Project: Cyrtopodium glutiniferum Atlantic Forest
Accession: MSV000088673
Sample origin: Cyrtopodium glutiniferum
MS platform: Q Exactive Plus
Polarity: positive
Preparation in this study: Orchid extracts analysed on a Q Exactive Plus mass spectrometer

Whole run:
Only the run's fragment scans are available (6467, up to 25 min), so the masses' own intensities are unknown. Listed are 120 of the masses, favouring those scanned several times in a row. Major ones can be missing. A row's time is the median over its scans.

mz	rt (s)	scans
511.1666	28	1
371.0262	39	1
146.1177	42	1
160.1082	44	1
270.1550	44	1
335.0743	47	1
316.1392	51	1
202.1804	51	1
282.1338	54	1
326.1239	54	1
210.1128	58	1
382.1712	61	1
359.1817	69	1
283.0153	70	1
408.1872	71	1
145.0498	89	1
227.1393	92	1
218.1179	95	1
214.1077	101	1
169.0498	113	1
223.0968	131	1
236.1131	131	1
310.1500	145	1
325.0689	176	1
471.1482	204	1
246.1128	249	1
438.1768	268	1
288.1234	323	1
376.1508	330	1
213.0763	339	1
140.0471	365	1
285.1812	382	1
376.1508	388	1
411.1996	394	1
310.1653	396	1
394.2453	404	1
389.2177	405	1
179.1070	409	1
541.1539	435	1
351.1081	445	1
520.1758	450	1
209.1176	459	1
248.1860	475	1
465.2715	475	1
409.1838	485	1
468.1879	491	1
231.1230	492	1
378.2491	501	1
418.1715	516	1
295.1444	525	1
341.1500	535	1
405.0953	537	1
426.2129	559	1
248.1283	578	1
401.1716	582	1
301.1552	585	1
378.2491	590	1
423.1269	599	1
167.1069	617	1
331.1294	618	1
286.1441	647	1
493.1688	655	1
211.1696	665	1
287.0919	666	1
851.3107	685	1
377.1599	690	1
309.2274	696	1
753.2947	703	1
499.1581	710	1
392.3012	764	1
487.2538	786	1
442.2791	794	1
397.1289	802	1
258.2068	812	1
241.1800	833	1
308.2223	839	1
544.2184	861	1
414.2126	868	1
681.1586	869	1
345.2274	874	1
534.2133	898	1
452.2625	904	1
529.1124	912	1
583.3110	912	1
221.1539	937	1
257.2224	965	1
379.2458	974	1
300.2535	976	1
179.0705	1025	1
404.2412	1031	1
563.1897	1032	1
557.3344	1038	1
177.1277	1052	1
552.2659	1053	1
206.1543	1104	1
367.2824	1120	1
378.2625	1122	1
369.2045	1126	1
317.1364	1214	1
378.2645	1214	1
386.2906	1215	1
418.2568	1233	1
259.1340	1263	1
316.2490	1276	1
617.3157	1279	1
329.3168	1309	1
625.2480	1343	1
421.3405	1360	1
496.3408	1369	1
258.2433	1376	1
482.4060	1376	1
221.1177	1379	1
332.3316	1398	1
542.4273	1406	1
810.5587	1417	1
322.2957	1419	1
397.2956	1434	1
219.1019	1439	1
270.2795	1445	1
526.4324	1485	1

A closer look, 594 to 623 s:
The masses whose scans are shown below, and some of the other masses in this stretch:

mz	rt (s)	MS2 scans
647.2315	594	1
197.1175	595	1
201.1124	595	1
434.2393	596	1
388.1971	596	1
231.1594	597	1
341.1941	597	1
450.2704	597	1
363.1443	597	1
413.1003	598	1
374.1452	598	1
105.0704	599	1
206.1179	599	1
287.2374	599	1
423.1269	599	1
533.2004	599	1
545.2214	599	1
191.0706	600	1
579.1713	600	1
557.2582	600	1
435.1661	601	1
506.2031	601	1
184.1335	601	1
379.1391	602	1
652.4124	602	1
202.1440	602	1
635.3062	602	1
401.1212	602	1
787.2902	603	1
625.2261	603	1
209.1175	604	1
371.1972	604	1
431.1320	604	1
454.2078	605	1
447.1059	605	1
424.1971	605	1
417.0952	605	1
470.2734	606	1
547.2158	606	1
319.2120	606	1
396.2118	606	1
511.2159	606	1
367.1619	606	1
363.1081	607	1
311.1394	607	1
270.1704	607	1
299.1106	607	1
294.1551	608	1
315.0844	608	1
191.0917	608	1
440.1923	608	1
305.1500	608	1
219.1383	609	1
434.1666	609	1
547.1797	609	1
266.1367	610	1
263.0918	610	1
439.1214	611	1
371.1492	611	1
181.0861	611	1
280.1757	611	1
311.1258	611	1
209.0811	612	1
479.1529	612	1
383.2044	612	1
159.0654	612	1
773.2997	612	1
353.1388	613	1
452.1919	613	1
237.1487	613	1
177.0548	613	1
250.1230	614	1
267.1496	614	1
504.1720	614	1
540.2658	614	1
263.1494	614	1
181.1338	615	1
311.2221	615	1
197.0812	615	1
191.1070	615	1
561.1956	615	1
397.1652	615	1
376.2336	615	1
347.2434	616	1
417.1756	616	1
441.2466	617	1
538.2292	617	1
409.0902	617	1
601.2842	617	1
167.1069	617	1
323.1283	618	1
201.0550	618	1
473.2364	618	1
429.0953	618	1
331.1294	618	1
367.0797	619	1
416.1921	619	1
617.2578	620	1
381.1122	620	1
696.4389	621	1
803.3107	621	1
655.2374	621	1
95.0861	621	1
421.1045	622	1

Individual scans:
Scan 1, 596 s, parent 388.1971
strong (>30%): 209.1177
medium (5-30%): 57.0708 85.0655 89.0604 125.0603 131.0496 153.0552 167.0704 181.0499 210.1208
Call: C18H30NO8+; most likely C18H26O8 as [M+NH4]+. No structure assigned. Estimated probability 0.98.
Peaks: 57.0708 C4H9+ | 85.0655 C5H9O+ | 89.0604 C4H9O2+ | 125.0603 C7H9O2+ | 131.0496 C9H7O+ | 153.0552 C8H9O3+ | 167.0704 C9H11O3+ | 181.0499 C9H9O4+ | 209.1177 C12H17O3+

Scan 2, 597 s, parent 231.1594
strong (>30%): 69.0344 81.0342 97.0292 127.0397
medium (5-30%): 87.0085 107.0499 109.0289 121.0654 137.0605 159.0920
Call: C12H23O4+; most likely C12H22O4 as [M+H]+. No structure assigned. Estimated probability 0.92.
Peaks: 69.0344 C4H5O+ | 81.0342 C5H5O+ | 87.0085 C3H3O3+ | 97.0292 C5H5O2+ | 107.0499 C7H7O+ | 109.0289 C6H5O2+ | 121.0654 C8H9O+ | 127.0397 C6H7O3+

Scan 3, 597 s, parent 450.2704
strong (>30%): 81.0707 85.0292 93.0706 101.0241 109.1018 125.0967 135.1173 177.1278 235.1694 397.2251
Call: Composition C21H40NO9+; not identified further. Estimated probability 0.94.
Peaks: 81.0707 C6H9+ | 85.0292 C4H5O2+ | 93.0706 C7H9+ | 101.0241 C4H5O3+ | 109.1018 C8H13+ | 125.0967 C8H13O+ | 135.1173 C10H15+ | 177.1278 C12H17O+ | 397.2251 C21H33O7+ (loss of 2 H2O + NH3)

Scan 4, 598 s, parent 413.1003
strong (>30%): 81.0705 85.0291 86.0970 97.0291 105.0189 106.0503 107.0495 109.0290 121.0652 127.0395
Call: Fragments with one fitting formula: 127.0395 C6H7O3+, 121.0652 C8H9O+, 109.0290 C6H5O2+, 107.0495 C7H7O+, 106.0503 C3H8NO3+, 105.0189 C3H5O4+, 97.0291 C5H5O2+, 86.0970 C5H12N+, 85.0291 C4H5O2+, 81.0705 C6H9+.

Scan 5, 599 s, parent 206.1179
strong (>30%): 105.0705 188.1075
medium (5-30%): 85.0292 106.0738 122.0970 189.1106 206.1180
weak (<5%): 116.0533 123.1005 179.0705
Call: Composition C12H16NO2+; not identified further. Estimated probability 1.00.
Peaks: 85.0292 C4H5O2+ | 105.0705 C8H9+ | 122.0970 C8H12N+ (loss of C4H4O2) | 188.1075 C12H14NO+ (loss of H2O) | 206.1180 C12H16NO2+ precursor

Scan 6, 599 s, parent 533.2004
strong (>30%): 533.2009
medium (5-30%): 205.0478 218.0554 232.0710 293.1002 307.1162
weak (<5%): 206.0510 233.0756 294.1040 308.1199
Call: C25H34NaO11+; most likely C25H34O11 as [M+Na]+. No structure assigned. Estimated probability 0.99.
Peaks: 205.0478 C9H10NaO4+ | 218.0554 C10H11NaO4+• | 232.0710 C11H13NaO4+• | 293.1002 C13H18NaO6+ | 307.1162 C14H20NaO6+ | 533.2009 C25H34NaO11+ precursor
Candidates for C25H34O11 [M+Na]+, with the chance of each: COc1cc(C(O)C(CO)Oc2c(OC)cc(C=CCO)cc2OC)cc(OC)c1OC(CO)CO (in silico) (0.14) | other (0.86)

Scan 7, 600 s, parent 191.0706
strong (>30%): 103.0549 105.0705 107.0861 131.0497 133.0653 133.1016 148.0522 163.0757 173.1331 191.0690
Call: Mass differences fit CO to 163.0757, C2H4O2 to 131.0497, C3H2O3 to 105.0705. Fragments with one fitting formula: 105.0705 C8H9+, 103.0549 C8H7+.

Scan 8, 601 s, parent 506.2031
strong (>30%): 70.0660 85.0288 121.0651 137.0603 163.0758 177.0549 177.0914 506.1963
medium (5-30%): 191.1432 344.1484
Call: Fragments with one fitting formula: 137.0603 C8H9O2+, 121.0651 C8H9O+, 85.0288 C4H5O2+.

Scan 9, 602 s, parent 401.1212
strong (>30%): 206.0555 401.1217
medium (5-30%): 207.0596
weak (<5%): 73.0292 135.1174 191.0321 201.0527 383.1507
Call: C19H22NaO8+; most likely C19H22O8 as [M+Na]+. No structure assigned. Estimated probability 0.96.
Peaks: 191.0321 C8H8NaO4+ | 201.0527 C10H10NaO3+ | 206.0555 C9H11NaO4+• | 401.1217 C19H22NaO8+ precursor
Candidates for C19H22O8 [M+Na]+, with the chance of each: COc1cc(CO)cc(OC)c1OC(CO)C(O)c1ccc2c(c1)OCO2 (in silico) (0.06) | COc1cc(C(=O)C(CO)Oc2c(OC)cc(CO)cc2OC)ccc1O (in silico) (0.05) | other (0.89)

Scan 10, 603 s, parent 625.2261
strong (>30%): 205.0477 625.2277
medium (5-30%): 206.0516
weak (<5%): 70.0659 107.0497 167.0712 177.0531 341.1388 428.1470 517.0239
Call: C31H38NaO12+; most likely C31H38O12 as [M+Na]+. No structure assigned. Estimated probability 0.95.
Peaks: 167.0712 C9H11O3+ | 205.0477 C9H10NaO4+ | 625.2277 C31H38NaO12+ precursor

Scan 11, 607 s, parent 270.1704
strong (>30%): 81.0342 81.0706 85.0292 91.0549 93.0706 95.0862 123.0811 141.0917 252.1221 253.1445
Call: Mass differences fit NH3 to 253.1445. Fragments with one fitting formula: 141.0917 C8H13O2+, 123.0811 C8H11O+, 95.0862 C7H11+, 93.0706 C7H9+, 91.0549 C7H7+, 85.0292 C4H5O2+, 81.0706 C6H9+, 81.0342 C5H5O+.

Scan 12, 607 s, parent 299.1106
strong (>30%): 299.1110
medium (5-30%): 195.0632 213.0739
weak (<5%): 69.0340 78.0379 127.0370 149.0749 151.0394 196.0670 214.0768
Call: C12H20NaO7+; most likely C12H20O7 as [M+Na]+. No structure assigned. Estimated probability 0.99.
Peaks: 69.0340 C4H5O+ | 127.0370 C4H8NaO3+ | 151.0394 C8H7O3+ | 195.0632 C8H12NaO4+ | 213.0739 C8H14NaO5+ (loss of C4H6O2) | 299.1110 C12H20NaO7+ precursor
Candidates for C12H20O7 [M+Na]+, with the chance of each: 3R-[3R-(3R-Hydroxybutyryloxy)-butyryloxy)buteric acid, CC(O)CC(=O)OC(C)CC(=O)OC(C)CC(=O)O (0.37) | other (0.63)

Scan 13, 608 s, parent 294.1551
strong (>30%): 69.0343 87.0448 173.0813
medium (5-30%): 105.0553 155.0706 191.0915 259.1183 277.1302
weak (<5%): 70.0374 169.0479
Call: Elutes with scan 12, and the two masses fit one molecule, C12H20O7, as [M+Na]+ there and [M+NH4]+ here. [M+NH4]+ of C12H20O7, probably 3R-[3R-(3R-Hydroxybutyryloxy)-butyryloxy)buteric acid, CC(O)CC(=O)OC(C)CC(=O)OC(C)CC(=O)O. Estimated probability 0.71.
Peaks: 69.0343 C4H5O+ | 87.0448 C4H7O2+ | 105.0553 C4H9O3+ | 155.0706 C8H11O3+ | 173.0813 C8H13O4+ | 191.0915 C8H15O5+ | 259.1183 C12H19O6+ (loss of H2O + NH3) | 277.1302 C12H21O7+ (loss of NH3)
Candidates for C12H20O7 [M+NH4]+, with the chance of each: 3R-[3R-(3R-Hydroxybutyryloxy)-butyryloxy)buteric acid, CC(O)CC(=O)OC(C)CC(=O)OC(C)CC(=O)O (0.71) | 2-[3-(4-hydroxybutanoyloxy)butanoyloxy]butanoic acid, CCC(OC(=O)CC(C)OC(=O)CCCO)C(=O)O (0.04) | other (0.25)

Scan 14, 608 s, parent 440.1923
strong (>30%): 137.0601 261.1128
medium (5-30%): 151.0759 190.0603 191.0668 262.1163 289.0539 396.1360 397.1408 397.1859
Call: [M+NH4]+ of C21H26O9; a weak lead is COc1cc(CCc2cc(O)cc(OC3OC(CO)C(O)C(O)C3O)c2)ccc1O or something close to it. Estimated probability 0.52. Class: Stilbenes.
Peaks: 137.0601 C8H9O2+ | 151.0759 C9H11O2+ | 261.1128 C15H17O4+

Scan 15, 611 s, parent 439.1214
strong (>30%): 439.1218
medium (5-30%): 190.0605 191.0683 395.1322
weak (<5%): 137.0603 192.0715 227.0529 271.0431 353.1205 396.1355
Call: C18H24NaO11+; most likely C18H24O11 as [M+Na]+. No structure assigned. Estimated probability 0.96.
Peaks: 137.0603 C8H9O2+ | 190.0605 C9H11NaO3+• | 191.0683 C9H12NaO3+ | 227.0529 C8H12NaO6+ | 271.0431 C9H12NaO8+ | 395.1322 C17H24NaO9+ (loss of CO2) | 439.1218 C18H24NaO11+ precursor
Candidates for C18H24O11 [M+Na]+, with the chance of each: COc1cc(C)cc(OC)c1OC1OC(COC(=O)CC(=O)O)C(O)C(O)C1O (in silico) (0.15) | COc1cc(CCO)ccc1OC1OC(COC(=O)CC(=O)O)C(O)C(O)C1O (in silico) (0.03) | other (0.82)

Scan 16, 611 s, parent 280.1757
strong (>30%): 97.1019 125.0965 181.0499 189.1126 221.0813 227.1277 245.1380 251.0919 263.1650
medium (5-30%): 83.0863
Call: Best ion formula, uncertain: C12H26NO6+. A better scan would help confirm this. Estimated probability 0.70.
Peaks: 83.0863 C6H11+ | 97.1019 C7H13+ | 125.0965 C8H13O+ | 189.1126 C9H17O4+ (loss of C3H9NO2)

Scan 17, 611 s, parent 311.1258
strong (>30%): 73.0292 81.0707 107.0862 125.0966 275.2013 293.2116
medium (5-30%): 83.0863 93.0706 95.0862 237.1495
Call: Fragments with one fitting formula: 125.0966 C8H13O+, 107.0862 C8H11+, 95.0862 C7H11+, 93.0706 C7H9+, 83.0863 C6H11+, 81.0707 C6H9+, 73.0292 C3H5O2+.

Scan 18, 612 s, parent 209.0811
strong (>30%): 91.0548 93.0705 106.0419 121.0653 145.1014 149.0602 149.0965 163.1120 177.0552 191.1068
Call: Composition C11H13O4+; not identified further. Estimated probability 1.00.
Peaks: 91.0548 C7H7+ | 93.0705 C7H9+ | 106.0419 C7H6O+• | 121.0653 C8H9O+ (loss of C3H4O3) | 149.0602 C9H9O2+ (loss of C2H4O2) | 177.0552 C10H9O3+ (loss of CH4O)

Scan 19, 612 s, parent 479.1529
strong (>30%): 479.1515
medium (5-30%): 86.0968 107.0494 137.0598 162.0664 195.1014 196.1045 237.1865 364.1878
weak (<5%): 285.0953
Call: Fragments with one fitting formula: 107.0494 C7H7O+, 86.0968 C5H12N+.

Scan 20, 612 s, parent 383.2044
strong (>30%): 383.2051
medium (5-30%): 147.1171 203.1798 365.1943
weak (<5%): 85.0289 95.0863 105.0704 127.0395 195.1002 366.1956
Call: C18H32NaO7+; most likely C18H32O7 as [M+Na]+. No structure assigned. Estimated probability 0.98.
Peaks: 85.0289 C4H5O2+ | 95.0863 C7H11+ | 105.0704 C8H9+ | 127.0395 C6H7O3+ | 147.1171 C11H15+ | 195.1002 C9H16NaO3+ | 203.1798 C15H23+ | 365.1943 C18H30NaO6+ (loss of H2O) | 383.2051 C18H32NaO7+ precursor

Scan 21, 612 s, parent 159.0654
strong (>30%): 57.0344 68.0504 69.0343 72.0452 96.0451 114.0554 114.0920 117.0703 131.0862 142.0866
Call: Fragments with one fitting formula: 114.0554 C5H8NO2+, 96.0451 C5H6NO+, 69.0343 C4H5O+.

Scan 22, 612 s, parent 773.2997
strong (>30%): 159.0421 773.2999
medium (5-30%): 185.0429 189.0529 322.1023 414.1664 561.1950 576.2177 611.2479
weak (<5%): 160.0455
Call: C37H50NaO16+; most likely C37H50O16 as [M+Na]+. No structure assigned. Estimated probability 0.98.
Peaks: 159.0421 C8H8NaO2+ | 185.0429 C6H10NaO5+ | 189.0529 C9H10NaO3+ | 414.1664 C21H27NaO7+• | 611.2479 C31H40NaO11+ | 773.2999 C37H50NaO16+ precursor

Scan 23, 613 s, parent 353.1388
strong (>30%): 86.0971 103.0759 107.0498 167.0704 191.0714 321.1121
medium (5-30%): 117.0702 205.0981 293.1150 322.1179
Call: Fragments with one fitting formula: 117.0702 C9H9+, 107.0498 C7H7O+, 103.0759 C5H11O2+, 86.0971 C5H12N+.

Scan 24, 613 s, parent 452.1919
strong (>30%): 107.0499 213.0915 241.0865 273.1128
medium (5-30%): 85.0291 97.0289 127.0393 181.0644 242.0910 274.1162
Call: C22H30NO9+; most likely C22H26O9 as [M+NH4]+. No structure assigned. Estimated probability 0.94.
Peaks: 85.0291 C4H5O2+ | 97.0289 C5H5O2+ | 107.0499 C7H7O+ | 127.0393 C6H7O3+ | 213.0915 C14H13O2+ | 241.0865 C15H13O3+ | 273.1128 C16H17O4+

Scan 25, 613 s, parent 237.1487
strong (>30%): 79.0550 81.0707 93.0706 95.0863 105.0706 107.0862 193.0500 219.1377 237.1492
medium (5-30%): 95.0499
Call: Composition C14H21O3+; not identified further. Estimated probability 1.00.
Peaks: 79.0550 C6H7+ | 81.0707 C6H9+ | 93.0706 C7H9+ | 95.0499 C6H7O+ | 95.0863 C7H11+ | 105.0706 C8H9+ | 107.0862 C8H11+ | 237.1492 C14H21O3+ precursor

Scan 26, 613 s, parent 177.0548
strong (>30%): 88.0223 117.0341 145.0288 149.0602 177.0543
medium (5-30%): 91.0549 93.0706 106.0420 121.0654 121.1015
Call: C10H9O3+; most likely C10H8O3 as [M+H]+. No structure assigned. Estimated probability 0.90.
Peaks: 91.0549 C7H7+ (loss of C3H2O3) | 93.0706 C7H9+ (loss of C3O3) | 106.0420 C7H6O+• | 117.0341 C8H5O+ (loss of C2H4O2) | 121.0654 C8H9O+ (loss of C2O2) | 145.0288 C9H5O2+ (loss of CH4O) | 149.0602 C9H9O2+ (loss of CO) | 177.0543 C10H9O3+ precursor

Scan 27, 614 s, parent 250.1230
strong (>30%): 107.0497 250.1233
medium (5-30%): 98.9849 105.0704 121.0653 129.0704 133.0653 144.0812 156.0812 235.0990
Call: Composition C17H16NO+; not identified further. Estimated probability 0.99.
Peaks: 105.0704 C8H9+ | 107.0497 C7H7O+ | 121.0653 C8H9O+ | 129.0704 C10H9+ | 133.0653 C9H9O+ | 144.0812 C10H10N+ | 156.0812 C11H10N+ (loss of C6H6O) | 250.1233 C17H16NO+ precursor

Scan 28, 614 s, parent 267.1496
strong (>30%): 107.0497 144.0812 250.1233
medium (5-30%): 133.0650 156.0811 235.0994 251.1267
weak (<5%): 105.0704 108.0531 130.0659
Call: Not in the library, but it fragments like a known compound (c1coc(CNCCc2c[nH]c3ccccc23)c1) offset by +26.0157 = +C2H2. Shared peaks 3, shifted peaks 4. Likely C17H18N2O, observed as [M+H]+. The link is tentative.
Peaks: 107.0497 C7H7O+ | 130.0659 C9H8N+ | 133.0650 C9H9O+ | 144.0812 C10H10N+ | 156.0811 C11H10N+ | 250.1233 C17H16NO+ (loss of NH3)

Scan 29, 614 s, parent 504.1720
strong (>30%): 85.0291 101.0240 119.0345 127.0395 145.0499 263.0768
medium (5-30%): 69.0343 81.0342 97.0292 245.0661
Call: Composition C21H30NO13+; not identified further. Estimated probability 0.97.
Peaks: 69.0343 C4H5O+ | 81.0342 C5H5O+ | 85.0291 C4H5O2+ | 97.0292 C5H5O2+ | 101.0240 C4H5O3+ | 119.0345 C4H7O4+ | 127.0395 C6H7O3+ | 145.0499 C6H9O4+ | 245.0661 C10H13O7+ | 263.0768 C10H15O8+

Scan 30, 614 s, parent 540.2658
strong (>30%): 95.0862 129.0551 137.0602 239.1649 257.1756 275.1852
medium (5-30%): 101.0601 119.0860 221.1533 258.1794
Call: Best ion formula, uncertain: C23H42NO13+. Estimated probability 0.59.
Peaks: 95.0862 C7H11+ | 101.0601 C5H9O2+ | 119.0860 C9H11+ | 129.0551 C6H9O3+ | 137.0602 C8H9O2+ | 239.1649 C14H23O3+ | 257.1756 C14H25O4+

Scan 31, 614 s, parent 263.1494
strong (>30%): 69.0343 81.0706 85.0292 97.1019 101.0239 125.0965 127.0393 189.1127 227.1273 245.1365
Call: C12H23O6+; most likely C12H22O6 as [M+H]+. No structure assigned. Estimated probability 0.92.
Peaks: 69.0343 C4H5O+ | 81.0706 C6H9+ | 85.0292 C4H5O2+ | 97.1019 C7H13+ | 101.0239 C4H5O3+ | 125.0965 C8H13O+ | 127.0393 C6H7O3+ | 189.1127 C9H17O4+ (loss of C3H6O2)

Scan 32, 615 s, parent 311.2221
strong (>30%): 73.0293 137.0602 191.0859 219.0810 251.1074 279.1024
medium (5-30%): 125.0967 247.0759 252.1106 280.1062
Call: Best ion formula, uncertain: C18H31O4+. Some main peaks are unassigned, so the spectrum may be mixed.

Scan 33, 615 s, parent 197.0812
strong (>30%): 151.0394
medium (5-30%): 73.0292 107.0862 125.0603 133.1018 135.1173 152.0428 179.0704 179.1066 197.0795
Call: Composition C10H13O4+; not identified further. A better scan would help confirm this. Estimated probability 0.98.
Peaks: 73.0292 C3H5O2+ | 107.0862 C8H11+ (loss of C2H2O4) | 125.0603 C7H9O2+ (loss of C3H4O2) | 151.0394 C8H7O3+ (loss of C2H6O) | 179.0704 C10H11O3+ (loss of H2O) | 197.0795 C10H13O4+ precursor
Candidates for C10H12O4 [M+H]+, with the chance of each: Cantharidin, CC12C(=O)OC(=O)C1(C)C1CCC2O1 (0.31) | CC1C(=O)OC=C2C1C(O)C1OC21C (in silico) (0.04) | other (0.65)

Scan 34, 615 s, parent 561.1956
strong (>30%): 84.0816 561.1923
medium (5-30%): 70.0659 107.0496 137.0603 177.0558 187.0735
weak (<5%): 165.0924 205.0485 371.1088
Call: Fragments with one fitting formula: 137.0603 C8H9O2+, 107.0496 C7H7O+, 84.0816 C5H10N+, 70.0659 C4H8N+.

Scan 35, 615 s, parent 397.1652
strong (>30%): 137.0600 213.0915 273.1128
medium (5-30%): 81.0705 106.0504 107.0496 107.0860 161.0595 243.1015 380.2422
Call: C23H25O6+; most likely C23H24O6 as [M+H]+. No structure assigned. Estimated probability 0.76.
Peaks: 81.0705 C6H9+ | 107.0496 C7H7O+ | 107.0860 C8H11+ | 137.0600 C8H9O2+ | 161.0595 C10H9O2+ | 213.0915 C14H13O2+ | 273.1128 C16H17O4+

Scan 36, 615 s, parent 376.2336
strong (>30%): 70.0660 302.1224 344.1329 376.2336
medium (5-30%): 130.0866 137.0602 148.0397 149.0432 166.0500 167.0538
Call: Best ion formula, uncertain: C18H34NO7+. This spectrum alone may not be enough to confirm it. Estimated probability 0.54.
Peaks: 137.0602 C8H9O2+ | 166.0500 C8H8NO3+ | 376.2336 C18H34NO7+ precursor

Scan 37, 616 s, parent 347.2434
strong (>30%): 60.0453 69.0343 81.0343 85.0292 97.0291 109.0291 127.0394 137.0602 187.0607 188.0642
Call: Best ion formula, uncertain: C18H35O6+. A better scan would help confirm this. Estimated probability 0.72.
Peaks: 69.0343 C4H5O+ | 81.0343 C5H5O+ | 85.0292 C4H5O2+ | 97.0291 C5H5O2+ | 109.0291 C6H5O2+ | 127.0394 C6H7O3+ | 137.0602 C8H9O2+ | 187.0607 C8H11O5+
Candidates for C18H34O6 [M+H]+, with the chance of each: Phloionic acid, O=C(O)CCCCCCCC(O)C(O)CCCCCCCC(=O)O (0.24) | other (0.76)

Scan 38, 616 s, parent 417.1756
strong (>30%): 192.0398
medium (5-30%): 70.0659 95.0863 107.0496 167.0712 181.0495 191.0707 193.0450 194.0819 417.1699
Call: Fragments with one fitting formula: 167.0712 C9H11O3+, 107.0496 C7H7O+, 95.0863 C7H11+, 70.0659 C4H8N+.

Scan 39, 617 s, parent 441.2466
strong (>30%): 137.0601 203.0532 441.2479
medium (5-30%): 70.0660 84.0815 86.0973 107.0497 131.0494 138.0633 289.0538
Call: Fragments with one fitting formula: 131.0494 C9H7O+, 107.0497 C7H7O+, 86.0973 C5H12N+, 84.0815 C5H10N+.

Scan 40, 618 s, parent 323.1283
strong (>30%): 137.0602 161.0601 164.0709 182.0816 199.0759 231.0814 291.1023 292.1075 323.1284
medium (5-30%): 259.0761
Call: Composition C20H19O4+; not identified further. Estimated probability 1.00.
Peaks: 137.0602 C8H9O2+ | 161.0601 C10H9O2+ | 199.0759 C13H11O2+ | 231.0814 C17H11O+ (loss of C3H8O3) | 259.0761 C18H11O2+ | 291.1023 C19H15O3+ (loss of CH4O) | 323.1284 C20H19O4+ precursor

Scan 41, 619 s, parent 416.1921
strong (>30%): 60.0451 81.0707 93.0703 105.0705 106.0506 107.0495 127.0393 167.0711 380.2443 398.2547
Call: Best ion formula, uncertain: C19H30NO9+. Estimated probability 0.78.
Peaks: 60.0451 C2H6NO+ | 81.0707 C6H9+ | 93.0703 C7H9+ | 105.0705 C8H9+ | 106.0506 C3H8NO3+ | 107.0495 C7H7O+ | 127.0393 C6H7O3+ | 167.0711 C9H11O3+

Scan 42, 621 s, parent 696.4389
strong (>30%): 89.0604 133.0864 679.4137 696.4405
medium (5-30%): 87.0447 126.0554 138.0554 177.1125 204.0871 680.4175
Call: Composition C30H66NO16+; not identified further. Estimated probability 0.99.
Peaks: 87.0447 C4H7O2+ | 89.0604 C4H9O2+ | 133.0864 C6H13O3+ | 177.1125 C8H17O4+ | 204.0871 C8H14NO5+ | 679.4137 C30H63O16+ (loss of NH3) | 696.4405 C30H66NO16+ precursor

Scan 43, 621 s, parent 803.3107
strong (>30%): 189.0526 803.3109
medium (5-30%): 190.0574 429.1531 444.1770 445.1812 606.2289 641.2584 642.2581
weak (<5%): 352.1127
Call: C38H52NaO17+; most likely C38H52O17 as [M+Na]+. No structure assigned. Estimated probability 0.98. Class: Lignan glycosides.
Peaks: 189.0526 C9H10NaO3+ | 429.1531 C21H26NaO8+ | 444.1770 C22H29NaO8+• | 641.2584 C32H42NaO12+ | 803.3109 C38H52NaO17+ precursor
Candidates for C38H52O17 [M+Na]+, with the chance of each: COc1cc(C(O)C(CO)Oc2c(OC)cc(CC(CO)C(CO)Cc3cc(OC)c(OC4OC(CO)C(O)C(O)C4O)c(OC)c3)cc2OC)ccc1O (in silico) (0.14) | other (0.86)

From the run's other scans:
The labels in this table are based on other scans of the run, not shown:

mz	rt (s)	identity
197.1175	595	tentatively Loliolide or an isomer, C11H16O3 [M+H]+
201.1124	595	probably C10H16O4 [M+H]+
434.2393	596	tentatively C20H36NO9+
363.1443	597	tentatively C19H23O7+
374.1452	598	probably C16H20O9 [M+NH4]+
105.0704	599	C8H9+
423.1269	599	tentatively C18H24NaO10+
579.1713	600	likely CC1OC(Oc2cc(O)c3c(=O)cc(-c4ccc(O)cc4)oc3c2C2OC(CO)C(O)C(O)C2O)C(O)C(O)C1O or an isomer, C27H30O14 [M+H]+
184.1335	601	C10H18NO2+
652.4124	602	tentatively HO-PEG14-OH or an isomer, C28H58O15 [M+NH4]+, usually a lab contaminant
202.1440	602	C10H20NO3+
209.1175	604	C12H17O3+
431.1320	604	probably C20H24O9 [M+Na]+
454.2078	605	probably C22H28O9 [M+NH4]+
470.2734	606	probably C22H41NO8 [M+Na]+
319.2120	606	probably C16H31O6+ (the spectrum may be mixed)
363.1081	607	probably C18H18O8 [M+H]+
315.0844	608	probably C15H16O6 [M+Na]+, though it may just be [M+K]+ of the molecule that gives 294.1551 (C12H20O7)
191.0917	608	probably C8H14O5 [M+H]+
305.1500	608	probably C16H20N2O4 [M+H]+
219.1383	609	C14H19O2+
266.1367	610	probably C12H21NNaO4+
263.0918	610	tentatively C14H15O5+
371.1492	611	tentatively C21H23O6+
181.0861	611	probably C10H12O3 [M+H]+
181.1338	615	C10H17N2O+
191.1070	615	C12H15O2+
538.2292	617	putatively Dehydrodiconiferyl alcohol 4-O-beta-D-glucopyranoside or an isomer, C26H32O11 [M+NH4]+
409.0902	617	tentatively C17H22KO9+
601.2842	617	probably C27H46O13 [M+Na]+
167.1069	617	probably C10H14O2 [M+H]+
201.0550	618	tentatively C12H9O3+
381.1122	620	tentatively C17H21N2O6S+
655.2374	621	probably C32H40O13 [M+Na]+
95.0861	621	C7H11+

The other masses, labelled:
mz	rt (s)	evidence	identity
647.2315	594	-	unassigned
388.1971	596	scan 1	probably C18H26O8 [M+NH4]+
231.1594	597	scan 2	probably C12H22O4 [M+H]+
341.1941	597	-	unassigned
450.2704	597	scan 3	C21H40NO9+
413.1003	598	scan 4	unassigned
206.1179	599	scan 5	C12H16NO2+
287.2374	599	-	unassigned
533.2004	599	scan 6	probably C25H34O11 [M+Na]+
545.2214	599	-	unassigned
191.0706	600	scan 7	unassigned
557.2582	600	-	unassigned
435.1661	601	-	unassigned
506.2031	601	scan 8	unassigned
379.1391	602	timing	probably [M+H]+ of the molecule that gives 401.1212 (C19H22O8)
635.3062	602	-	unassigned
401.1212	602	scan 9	probably C19H22O8 [M+Na]+
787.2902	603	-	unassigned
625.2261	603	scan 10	probably C31H38O12 [M+Na]+
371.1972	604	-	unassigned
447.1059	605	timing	probably [M+K]+ of the molecule that gives 431.1320 (C20H24O9)
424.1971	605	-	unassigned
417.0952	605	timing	probably [M+K]+ of the molecule that gives 401.1212 (C19H22O8)
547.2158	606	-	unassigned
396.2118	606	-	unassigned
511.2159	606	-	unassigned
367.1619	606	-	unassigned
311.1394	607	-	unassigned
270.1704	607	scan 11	unassigned
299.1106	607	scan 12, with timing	probably [M+Na]+ of the molecule that gives 294.1551 (C12H20O7)
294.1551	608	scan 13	likely 3R-[3R-(3R-Hydroxybutyryloxy)-butyryloxy)buteric acid, C12H20O7 [M+NH4]+
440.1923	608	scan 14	tentatively COc1cc(CCc2cc(O)cc(OC3OC(CO)C(O)C(O)C3O)c2)ccc1O or an isomer, C21H26O9 [M+NH4]+
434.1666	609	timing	probably [M+NH4]+ of the molecule that gives 439.1214 (C18H24O11)
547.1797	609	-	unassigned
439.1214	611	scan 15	probably C18H24O11 [M+Na]+
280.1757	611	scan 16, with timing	probably [M+NH4]+ of the molecule that gives 263.1494 (C12H22O6)
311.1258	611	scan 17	unassigned
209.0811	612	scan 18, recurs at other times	C11H13O4+ (perhaps background, or a peak's tail)
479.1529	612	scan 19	unassigned
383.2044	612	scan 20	probably C18H32O7 [M+Na]+
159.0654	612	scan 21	unassigned
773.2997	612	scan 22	probably C37H50O16 [M+Na]+
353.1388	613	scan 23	unassigned
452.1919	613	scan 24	probably C22H26O9 [M+NH4]+
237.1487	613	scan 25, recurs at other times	C14H21O3+ (perhaps background, or a peak's tail)
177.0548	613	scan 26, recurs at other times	probably C10H8O3 [M+H]+ (perhaps background, or a peak's tail)
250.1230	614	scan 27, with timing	probably [M+H-NH3]+ of the molecule that gives 267.1496 (C17H18N2O)
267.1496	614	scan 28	probably C17H18N2O [M+H]+
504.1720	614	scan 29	C21H30NO13+
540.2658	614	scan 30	tentatively C23H42NO13+
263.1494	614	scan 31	probably C12H22O6 [M+H]+
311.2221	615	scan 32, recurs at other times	tentatively C18H31O4+ (the spectrum may be mixed) (perhaps background, or a peak's tail)
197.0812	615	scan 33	probably C10H13O4+
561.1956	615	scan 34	unassigned
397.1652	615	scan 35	probably C23H24O6 [M+H]+
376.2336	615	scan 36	tentatively C18H34NO7+
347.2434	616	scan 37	tentatively C18H35O6+
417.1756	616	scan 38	unassigned
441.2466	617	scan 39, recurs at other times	unassigned (perhaps background, or a peak's tail)
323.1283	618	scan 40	C20H19O4+
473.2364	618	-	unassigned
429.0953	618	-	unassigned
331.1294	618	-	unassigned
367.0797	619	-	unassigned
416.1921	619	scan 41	tentatively C19H30NO9+
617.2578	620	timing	probably [M+K]+ of the molecule that gives 601.2842 (C27H46O13)
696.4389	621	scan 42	C30H66NO16+
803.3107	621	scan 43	probably C38H52O17 [M+Na]+
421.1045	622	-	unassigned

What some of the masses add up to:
- At 602 s, 3 masses probably come from one molecule, C19H22O8: 401.1212 [M+Na]+, 379.1391 [M+H]+ and 417.0952 [M+K]+.
- At 604 s, 2 masses probably come from one molecule, C20H24O9: 431.1320 [M+Na]+ and 447.1059 [M+K]+.
- At 608 s, 2 masses probably come from one molecule, likely 3R-[3R-(3R-Hydroxybutyryloxy)-butyryloxy)buteric acid (C12H20O7): 294.1551 [M+NH4]+ and 299.1106 [M+Na]+.
- At 611 s, 2 masses probably come from one molecule, C18H24O11: 439.1214 [M+Na]+ and 434.1666 [M+NH4]+.
- At 614 s, 2 masses probably come from one molecule, C17H18N2O: 267.1496 [M+H]+ and 250.1230 [M+H-NH3]+.
- At 614 s, 2 masses probably come from one molecule, C12H22O6: 263.1494 [M+H]+ and 280.1757 [M+NH4]+.
- At 617 s, 2 masses probably come from one molecule, C27H46O13: 601.2842 [M+Na]+ and 617.2578 [M+K]+.